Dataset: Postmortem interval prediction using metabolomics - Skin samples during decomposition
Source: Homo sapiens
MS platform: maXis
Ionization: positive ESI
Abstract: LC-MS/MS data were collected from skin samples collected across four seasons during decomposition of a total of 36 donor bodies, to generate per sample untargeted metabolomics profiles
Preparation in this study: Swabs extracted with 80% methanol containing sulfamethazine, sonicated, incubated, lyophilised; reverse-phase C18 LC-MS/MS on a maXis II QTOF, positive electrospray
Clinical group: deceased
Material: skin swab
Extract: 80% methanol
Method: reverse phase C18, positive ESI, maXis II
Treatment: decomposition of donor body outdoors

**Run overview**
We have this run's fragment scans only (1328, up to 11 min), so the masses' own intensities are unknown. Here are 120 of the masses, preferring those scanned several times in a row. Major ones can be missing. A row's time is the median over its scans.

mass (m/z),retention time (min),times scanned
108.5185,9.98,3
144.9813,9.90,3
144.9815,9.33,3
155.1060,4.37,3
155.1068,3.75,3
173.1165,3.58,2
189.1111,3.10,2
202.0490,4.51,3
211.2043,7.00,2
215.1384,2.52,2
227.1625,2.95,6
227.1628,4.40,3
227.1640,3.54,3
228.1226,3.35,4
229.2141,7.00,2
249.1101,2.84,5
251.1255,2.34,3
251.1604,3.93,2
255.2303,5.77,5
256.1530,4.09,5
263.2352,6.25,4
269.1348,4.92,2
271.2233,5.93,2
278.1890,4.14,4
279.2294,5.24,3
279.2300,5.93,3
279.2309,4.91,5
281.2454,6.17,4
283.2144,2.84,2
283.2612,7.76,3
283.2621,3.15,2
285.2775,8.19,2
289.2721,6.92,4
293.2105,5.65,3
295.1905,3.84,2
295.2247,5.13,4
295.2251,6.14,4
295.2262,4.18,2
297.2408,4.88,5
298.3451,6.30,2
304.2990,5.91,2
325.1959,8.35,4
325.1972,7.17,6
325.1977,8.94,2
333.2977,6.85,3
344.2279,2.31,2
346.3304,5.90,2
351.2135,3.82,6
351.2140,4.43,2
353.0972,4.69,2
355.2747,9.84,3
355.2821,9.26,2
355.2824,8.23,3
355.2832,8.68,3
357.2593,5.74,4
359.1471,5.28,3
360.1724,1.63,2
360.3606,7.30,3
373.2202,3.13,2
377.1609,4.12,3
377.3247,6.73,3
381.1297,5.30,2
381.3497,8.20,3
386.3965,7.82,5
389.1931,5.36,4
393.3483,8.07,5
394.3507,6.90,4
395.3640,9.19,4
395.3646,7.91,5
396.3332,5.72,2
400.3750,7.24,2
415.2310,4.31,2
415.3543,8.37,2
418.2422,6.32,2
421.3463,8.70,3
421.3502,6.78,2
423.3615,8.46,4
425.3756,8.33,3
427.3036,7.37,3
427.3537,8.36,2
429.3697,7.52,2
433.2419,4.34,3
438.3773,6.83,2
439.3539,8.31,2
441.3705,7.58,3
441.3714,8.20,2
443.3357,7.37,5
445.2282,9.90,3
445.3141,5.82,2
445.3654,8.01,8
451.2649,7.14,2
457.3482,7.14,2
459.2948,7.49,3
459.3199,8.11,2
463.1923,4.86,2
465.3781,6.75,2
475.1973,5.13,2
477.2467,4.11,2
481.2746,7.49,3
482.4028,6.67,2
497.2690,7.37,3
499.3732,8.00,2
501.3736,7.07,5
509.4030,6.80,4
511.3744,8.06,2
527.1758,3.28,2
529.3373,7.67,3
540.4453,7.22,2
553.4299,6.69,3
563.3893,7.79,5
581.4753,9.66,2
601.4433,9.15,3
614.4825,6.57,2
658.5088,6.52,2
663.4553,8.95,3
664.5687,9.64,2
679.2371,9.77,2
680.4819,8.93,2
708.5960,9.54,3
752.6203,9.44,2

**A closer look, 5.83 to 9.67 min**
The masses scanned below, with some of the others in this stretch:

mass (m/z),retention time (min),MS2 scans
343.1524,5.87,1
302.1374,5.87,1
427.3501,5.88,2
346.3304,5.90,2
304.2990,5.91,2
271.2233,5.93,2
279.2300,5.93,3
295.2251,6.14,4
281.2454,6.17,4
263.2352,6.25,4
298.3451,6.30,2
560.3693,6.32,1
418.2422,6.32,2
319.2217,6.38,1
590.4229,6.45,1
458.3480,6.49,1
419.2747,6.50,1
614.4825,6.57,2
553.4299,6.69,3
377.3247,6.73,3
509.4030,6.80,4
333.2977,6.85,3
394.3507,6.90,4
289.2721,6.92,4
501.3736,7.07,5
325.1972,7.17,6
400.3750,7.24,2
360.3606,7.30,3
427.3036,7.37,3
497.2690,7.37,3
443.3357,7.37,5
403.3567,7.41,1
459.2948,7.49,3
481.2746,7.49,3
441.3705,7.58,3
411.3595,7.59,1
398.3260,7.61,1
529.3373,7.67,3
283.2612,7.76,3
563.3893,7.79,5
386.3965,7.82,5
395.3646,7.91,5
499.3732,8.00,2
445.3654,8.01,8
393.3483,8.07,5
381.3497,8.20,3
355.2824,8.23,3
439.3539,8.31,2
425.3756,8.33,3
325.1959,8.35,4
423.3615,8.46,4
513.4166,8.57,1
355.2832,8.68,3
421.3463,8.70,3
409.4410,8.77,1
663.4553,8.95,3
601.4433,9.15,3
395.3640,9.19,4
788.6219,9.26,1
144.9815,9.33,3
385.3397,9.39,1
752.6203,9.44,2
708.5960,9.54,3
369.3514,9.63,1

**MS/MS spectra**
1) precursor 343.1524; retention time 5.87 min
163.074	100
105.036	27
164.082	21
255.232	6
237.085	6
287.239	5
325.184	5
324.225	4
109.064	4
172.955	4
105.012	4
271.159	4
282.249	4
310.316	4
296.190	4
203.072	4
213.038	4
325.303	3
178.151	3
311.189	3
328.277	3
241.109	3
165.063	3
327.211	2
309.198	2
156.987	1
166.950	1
Tentatively Di(propylene glycol) dibenzoate, CC(COCC(C)OC(=O)c1ccccc1)OC(=O)c1ccccc1 or a related isomer (C20H22O5, [M+H]+). A better scan would help confirm this. Estimated probability 0.69.
Peak assignments: 109.064 C7H9O+; 163.074 C10H11O2+
Chance of each structure for C20H22O5 [M+H]+: Di(propylene glycol) dibenzoate, CC(COCC(C)OC(=O)c1ccccc1)OC(=O)c1ccccc1, p=0.47; 2-(2-benzoyloxypropoxy)propyl benzoate, CC(COC(=O)c1ccccc1)OCC(C)OC(=O)c1ccccc1, p=0.04; other, p=0.49

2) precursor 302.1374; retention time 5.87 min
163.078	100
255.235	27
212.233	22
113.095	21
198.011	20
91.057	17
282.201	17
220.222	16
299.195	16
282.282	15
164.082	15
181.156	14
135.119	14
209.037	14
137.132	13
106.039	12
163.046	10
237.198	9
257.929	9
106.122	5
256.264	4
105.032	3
Tentative composition C17H20NO4+. Another ion of the same compound would help confirm this. Much of the strong signal is not assigned to this ion.

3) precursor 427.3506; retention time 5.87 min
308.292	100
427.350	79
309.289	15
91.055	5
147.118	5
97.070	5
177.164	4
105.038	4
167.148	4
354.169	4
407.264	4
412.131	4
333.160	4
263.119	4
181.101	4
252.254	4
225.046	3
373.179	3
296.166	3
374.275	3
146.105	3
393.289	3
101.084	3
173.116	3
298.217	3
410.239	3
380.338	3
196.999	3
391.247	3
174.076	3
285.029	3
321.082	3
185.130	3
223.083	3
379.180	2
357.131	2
Tentative composition C24H47N2O4+. Estimated probability 0.58.
Peak assignments: 91.055 C7H7+; 147.118 C11H15+; 177.164 C13H21+; 308.292 C20H38NO+; 309.289 C19H37N2O+; 427.350 precursor
Chance of each structure for C24H46N2O4 [M+H]+: CCCCCCCCC=CCCCCCCCC(=O)NCCN(CCO)CC(=O)O, p=0.48; other, p=0.52

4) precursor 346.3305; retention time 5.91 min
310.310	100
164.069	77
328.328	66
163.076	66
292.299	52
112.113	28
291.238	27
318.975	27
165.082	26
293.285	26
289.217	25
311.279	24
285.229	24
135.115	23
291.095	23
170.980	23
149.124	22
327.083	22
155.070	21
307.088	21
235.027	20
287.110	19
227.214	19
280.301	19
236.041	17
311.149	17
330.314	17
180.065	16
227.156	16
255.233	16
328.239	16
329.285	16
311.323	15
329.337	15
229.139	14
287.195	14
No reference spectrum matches. Formula: undetermined. Losses from the precursor: 2 H2O to 310.310, 3 H2O to 292.299. Small ions: 112.113 C7H14N+.

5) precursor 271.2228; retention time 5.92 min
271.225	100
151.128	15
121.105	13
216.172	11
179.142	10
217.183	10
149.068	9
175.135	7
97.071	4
Tentative composition C16H31O3+. A better scan would help confirm this.

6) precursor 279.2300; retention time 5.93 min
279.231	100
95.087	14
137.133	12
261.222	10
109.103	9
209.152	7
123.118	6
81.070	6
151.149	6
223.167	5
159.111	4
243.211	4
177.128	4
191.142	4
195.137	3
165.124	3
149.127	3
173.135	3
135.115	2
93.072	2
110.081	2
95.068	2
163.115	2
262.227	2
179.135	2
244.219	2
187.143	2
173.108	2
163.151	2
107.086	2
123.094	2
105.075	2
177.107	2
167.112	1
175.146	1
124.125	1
Composition C18H31O2+; not identified further. Estimated probability 1.00.
Peak assignments: 81.070 C6H9+; 93.072 C7H9+; 107.086 C8H11+; 123.118 C9H15+; 137.133 C10H17+; 151.149 C11H19+; 177.128 C12H17O+; 191.142 C13H19O+ loss of C5H12O; 195.137 C12H19O2+ loss of C6H12; 209.152 C13H21O2+ loss of C5H10; 243.211 C18H27+ loss of 2 H2O; 261.222 C18H29O+ loss of H2O; 279.231 precursor

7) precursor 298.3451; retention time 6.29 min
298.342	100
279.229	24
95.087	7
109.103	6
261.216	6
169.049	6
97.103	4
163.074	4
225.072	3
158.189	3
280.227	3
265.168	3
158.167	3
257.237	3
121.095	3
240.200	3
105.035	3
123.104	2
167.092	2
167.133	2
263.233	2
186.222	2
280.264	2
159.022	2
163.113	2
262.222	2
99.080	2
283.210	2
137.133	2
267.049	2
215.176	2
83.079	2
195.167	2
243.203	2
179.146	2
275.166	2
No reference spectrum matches. Formula: undetermined. Small ions: 158.189 C10H24N+, 97.103 C7H13+, 95.087 C7H11+.

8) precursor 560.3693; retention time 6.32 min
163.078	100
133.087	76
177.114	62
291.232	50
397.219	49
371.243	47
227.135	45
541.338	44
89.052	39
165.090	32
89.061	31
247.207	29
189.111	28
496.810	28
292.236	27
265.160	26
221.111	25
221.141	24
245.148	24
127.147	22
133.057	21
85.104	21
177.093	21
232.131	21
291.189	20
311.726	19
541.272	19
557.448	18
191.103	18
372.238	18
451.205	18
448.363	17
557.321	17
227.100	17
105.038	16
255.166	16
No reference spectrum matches. Formula: undetermined. Small ions: 127.147 C9H19+, 89.061 C4H9O2+. Possible markers: 89.061 (polyethylene glycol unit).

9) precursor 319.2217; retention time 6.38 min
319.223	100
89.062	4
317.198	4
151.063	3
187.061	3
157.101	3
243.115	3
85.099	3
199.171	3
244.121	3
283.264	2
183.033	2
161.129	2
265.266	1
Tentative composition C18H32NaO3+. Another ion of the same compound would help confirm this.

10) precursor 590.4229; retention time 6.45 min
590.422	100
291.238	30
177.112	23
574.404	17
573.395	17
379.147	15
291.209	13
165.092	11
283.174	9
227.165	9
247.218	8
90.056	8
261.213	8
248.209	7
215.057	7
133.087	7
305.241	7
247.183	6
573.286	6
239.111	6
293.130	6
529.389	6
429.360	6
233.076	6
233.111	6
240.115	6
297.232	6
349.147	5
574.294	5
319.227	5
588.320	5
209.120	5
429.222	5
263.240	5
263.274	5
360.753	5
Tentative composition C31H60NO9+. A better scan would help confirm this. Estimated probability 0.71.
Peak assignments: 165.092 C10H13O2+; 227.165 C13H23O3+; 239.111 C9H19O7+; 263.240 C18H31O+; 263.274 C19H35+; 283.174 C12H27O7+; 291.209 C22H27+; 319.227 C20H31O3+; 349.147 C15H25O9+; 429.360 C25H49O5+; 573.395 C31H57O9+ loss of NH3; 590.422 precursor

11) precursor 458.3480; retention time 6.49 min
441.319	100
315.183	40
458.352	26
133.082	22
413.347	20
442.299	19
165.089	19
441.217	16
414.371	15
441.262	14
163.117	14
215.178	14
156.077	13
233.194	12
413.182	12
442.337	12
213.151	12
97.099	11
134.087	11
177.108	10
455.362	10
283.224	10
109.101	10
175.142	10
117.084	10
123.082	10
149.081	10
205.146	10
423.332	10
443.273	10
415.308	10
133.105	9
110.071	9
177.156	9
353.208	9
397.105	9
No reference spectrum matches. Formula: undetermined. Losses from the precursor: NH3 to 441.319. Small ions: 97.099 C7H13+.

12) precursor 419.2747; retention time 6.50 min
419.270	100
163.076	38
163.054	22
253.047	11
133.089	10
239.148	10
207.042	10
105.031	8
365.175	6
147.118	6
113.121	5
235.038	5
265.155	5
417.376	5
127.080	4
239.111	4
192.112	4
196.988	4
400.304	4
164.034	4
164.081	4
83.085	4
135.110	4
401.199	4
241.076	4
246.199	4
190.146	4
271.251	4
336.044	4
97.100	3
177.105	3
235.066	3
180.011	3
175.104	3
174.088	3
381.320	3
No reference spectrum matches. Formula: undetermined. Small ions: 97.100 C7H13+, 83.085 C6H11+.

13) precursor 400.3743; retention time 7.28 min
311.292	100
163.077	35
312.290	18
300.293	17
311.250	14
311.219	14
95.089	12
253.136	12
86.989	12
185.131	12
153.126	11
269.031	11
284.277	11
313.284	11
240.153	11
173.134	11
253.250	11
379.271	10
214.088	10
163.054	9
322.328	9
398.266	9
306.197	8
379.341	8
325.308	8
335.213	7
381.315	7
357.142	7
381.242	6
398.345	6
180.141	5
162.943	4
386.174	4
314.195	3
Tentative composition C24H50NO3+. A better scan would help confirm this.

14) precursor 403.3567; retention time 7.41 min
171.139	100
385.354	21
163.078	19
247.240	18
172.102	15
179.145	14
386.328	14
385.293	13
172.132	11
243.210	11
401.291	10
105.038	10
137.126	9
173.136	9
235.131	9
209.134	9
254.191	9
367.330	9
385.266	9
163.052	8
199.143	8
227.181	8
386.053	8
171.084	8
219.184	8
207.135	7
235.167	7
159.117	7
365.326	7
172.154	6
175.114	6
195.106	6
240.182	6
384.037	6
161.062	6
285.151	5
Tentative composition C27H47O2+. Estimated probability 0.69.
Peak assignments: 159.117 C12H15+; 171.139 C10H19O2+; 179.145 C12H19O+; 243.210 C18H27+; 247.240 C18H31+
Chance of each structure for C27H46O2 [M+H]+: 25-Hydroxycholesterol, CC(CCCC(C)(C)O)C1CCC2C3CC=C4CC(O)CCC4(C)C3CCC12C, p=0.25; 4beta-hydroxy-cholesterol (LMST01010014), CC(C)CCCC(C)C1CCC2C3CC=C4C(O)C(O)CCC4(C)C3CCC12C, p=0.07; 20S-Hydroxycholesterol, CC(C)CCCC(C)(O)C1CCC2C3CC=C4CC(O)CCC4(C)C3CCC21C, p=0.05; other, p=0.63

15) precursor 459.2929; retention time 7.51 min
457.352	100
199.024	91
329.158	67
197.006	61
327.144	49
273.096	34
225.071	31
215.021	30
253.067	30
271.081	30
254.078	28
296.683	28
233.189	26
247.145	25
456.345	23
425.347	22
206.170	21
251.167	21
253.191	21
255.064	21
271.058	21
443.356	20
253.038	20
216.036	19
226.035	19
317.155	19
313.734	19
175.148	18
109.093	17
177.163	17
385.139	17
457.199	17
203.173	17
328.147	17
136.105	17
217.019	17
Composition C24H43O8+; not identified further. A better scan would help confirm this. Much of the strong signal is not assigned to this ion.

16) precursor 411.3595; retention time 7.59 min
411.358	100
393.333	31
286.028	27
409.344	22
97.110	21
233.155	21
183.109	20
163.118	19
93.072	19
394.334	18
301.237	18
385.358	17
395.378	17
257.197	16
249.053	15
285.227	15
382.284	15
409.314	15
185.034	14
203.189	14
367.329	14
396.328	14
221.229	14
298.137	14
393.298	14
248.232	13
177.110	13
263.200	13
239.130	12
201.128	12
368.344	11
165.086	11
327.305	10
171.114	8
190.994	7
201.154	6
Tentative composition C29H47O+. Another ion of the same compound would help confirm this. Much of the strong signal is not assigned to this ion.

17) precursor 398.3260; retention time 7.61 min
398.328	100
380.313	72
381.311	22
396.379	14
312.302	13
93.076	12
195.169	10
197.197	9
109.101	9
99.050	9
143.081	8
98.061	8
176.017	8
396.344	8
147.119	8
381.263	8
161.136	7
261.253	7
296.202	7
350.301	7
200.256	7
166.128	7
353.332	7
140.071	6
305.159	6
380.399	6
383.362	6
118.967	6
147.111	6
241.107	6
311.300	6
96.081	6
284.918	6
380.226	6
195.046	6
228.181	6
Tentative composition C23H44NO4+.

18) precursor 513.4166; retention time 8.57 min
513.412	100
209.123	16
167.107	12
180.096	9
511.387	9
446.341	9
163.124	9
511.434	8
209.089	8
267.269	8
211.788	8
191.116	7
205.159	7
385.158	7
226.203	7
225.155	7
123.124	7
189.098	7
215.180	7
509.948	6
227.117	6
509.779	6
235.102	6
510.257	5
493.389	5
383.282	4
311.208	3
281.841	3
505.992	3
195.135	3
Tentative composition C28H58NaO6+. Another ion of the same compound would help confirm this.

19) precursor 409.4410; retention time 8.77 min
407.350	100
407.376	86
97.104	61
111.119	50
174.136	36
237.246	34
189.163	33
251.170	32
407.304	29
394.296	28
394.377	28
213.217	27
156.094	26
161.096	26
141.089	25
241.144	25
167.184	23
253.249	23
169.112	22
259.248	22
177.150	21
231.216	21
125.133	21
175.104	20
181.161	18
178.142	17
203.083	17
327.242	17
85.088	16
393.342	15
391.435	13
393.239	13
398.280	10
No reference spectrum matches. Formula: undetermined. Small ions: 125.133 C9H17+, 111.119 C8H15+.

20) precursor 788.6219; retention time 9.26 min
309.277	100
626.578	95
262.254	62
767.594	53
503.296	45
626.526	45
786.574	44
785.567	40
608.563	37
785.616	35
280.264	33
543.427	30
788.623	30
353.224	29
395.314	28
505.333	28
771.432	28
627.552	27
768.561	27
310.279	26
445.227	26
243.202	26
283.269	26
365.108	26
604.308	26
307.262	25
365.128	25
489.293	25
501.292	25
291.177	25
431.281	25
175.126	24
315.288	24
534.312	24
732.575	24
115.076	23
A weak lead: HexCer 38:1;O4, C44H85NO10, [M+H]+. Estimated probability 0.55.
Peak assignments: 115.076 C6H11O2+; 262.254 C18H32N+; 280.264 C18H34NO+; 307.262 C20H35O2+; 309.277 C20H37O2+; 315.288 C19H39O3+; 353.224 C27H29+; 395.314 C24H43O4+; 431.281 C26H39O5+; 505.333 C26H49O9+; 543.427 C31H59O7+; 608.563 C38H74NO4+; 626.578 C38H76NO5+; 627.552 C38H75O6+; 788.623 precursor

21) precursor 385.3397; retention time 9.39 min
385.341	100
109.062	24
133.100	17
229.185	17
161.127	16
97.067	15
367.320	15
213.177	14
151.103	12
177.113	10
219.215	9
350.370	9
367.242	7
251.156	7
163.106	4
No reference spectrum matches. Ranked ion formulas (unconfirmed): C22H45N2O3+ 0.11.

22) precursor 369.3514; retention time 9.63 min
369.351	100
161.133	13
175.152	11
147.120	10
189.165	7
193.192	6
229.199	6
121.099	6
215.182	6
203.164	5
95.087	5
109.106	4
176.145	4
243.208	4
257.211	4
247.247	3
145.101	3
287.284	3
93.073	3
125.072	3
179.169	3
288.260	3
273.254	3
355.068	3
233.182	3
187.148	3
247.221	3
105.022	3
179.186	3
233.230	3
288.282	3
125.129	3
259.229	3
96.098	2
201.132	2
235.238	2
Composition C27H45+; not identified further.

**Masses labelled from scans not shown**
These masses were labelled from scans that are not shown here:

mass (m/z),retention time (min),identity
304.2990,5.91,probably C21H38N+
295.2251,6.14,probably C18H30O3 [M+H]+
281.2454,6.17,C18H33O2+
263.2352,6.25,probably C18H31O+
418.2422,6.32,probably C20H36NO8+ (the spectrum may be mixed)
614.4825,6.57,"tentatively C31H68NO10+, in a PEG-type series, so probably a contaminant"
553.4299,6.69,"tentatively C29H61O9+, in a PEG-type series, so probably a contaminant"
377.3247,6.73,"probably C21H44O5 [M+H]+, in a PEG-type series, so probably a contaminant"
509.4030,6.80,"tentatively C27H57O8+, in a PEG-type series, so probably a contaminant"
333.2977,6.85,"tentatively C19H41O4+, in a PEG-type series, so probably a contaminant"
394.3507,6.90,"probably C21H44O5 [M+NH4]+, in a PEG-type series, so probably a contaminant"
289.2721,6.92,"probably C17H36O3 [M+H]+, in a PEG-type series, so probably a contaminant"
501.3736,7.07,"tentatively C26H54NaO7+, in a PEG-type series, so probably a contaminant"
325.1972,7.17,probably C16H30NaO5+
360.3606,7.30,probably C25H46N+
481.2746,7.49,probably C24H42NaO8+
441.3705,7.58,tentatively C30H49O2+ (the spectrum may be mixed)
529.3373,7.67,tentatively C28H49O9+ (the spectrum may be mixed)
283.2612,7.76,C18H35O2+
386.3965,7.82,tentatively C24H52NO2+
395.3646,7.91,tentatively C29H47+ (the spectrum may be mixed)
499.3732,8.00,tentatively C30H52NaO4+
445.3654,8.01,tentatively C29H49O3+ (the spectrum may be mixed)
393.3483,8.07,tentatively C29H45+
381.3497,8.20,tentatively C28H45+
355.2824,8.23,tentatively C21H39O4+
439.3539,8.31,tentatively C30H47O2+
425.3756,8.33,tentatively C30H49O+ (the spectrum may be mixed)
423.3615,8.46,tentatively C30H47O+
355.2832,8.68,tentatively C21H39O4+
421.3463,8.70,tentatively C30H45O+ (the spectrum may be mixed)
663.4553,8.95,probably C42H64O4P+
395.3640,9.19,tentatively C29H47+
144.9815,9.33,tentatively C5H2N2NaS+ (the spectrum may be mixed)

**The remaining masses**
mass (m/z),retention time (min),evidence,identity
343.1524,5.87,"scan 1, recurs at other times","tentatively Di(propylene glycol) dibenzoate or an isomer, C20H22O5 [M+H]+, usually a lab contaminant (perhaps background, or a peak's tail)"
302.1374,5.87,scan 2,tentatively C17H20NO4+ (the spectrum may be mixed)
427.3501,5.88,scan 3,tentatively C24H47N2O4+
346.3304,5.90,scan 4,unknown
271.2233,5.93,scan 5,tentatively C16H31O3+
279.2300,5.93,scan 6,C18H31O2+
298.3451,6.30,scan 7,unknown
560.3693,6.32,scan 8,unknown
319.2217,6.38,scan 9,tentatively C18H32NaO3+
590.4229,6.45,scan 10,tentatively C31H60NO9+
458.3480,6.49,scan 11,unknown
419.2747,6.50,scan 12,unknown
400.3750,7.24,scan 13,tentatively C24H50NO3+
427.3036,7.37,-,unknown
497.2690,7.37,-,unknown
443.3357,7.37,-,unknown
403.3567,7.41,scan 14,tentatively C27H47O2+
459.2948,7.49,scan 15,probably C24H43O8+ (the spectrum may be mixed)
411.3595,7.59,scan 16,tentatively C29H47O+ (the spectrum may be mixed)
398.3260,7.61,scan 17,tentatively C23H44NO4+
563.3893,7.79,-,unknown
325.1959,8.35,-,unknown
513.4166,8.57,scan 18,tentatively C28H58NaO6+
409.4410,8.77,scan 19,unknown
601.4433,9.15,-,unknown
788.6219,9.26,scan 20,"tentatively HexCer 38:1;O4, C44H85NO10 [M+H]+"
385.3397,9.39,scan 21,unknown
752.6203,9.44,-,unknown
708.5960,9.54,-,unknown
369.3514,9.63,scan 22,probably C27H45+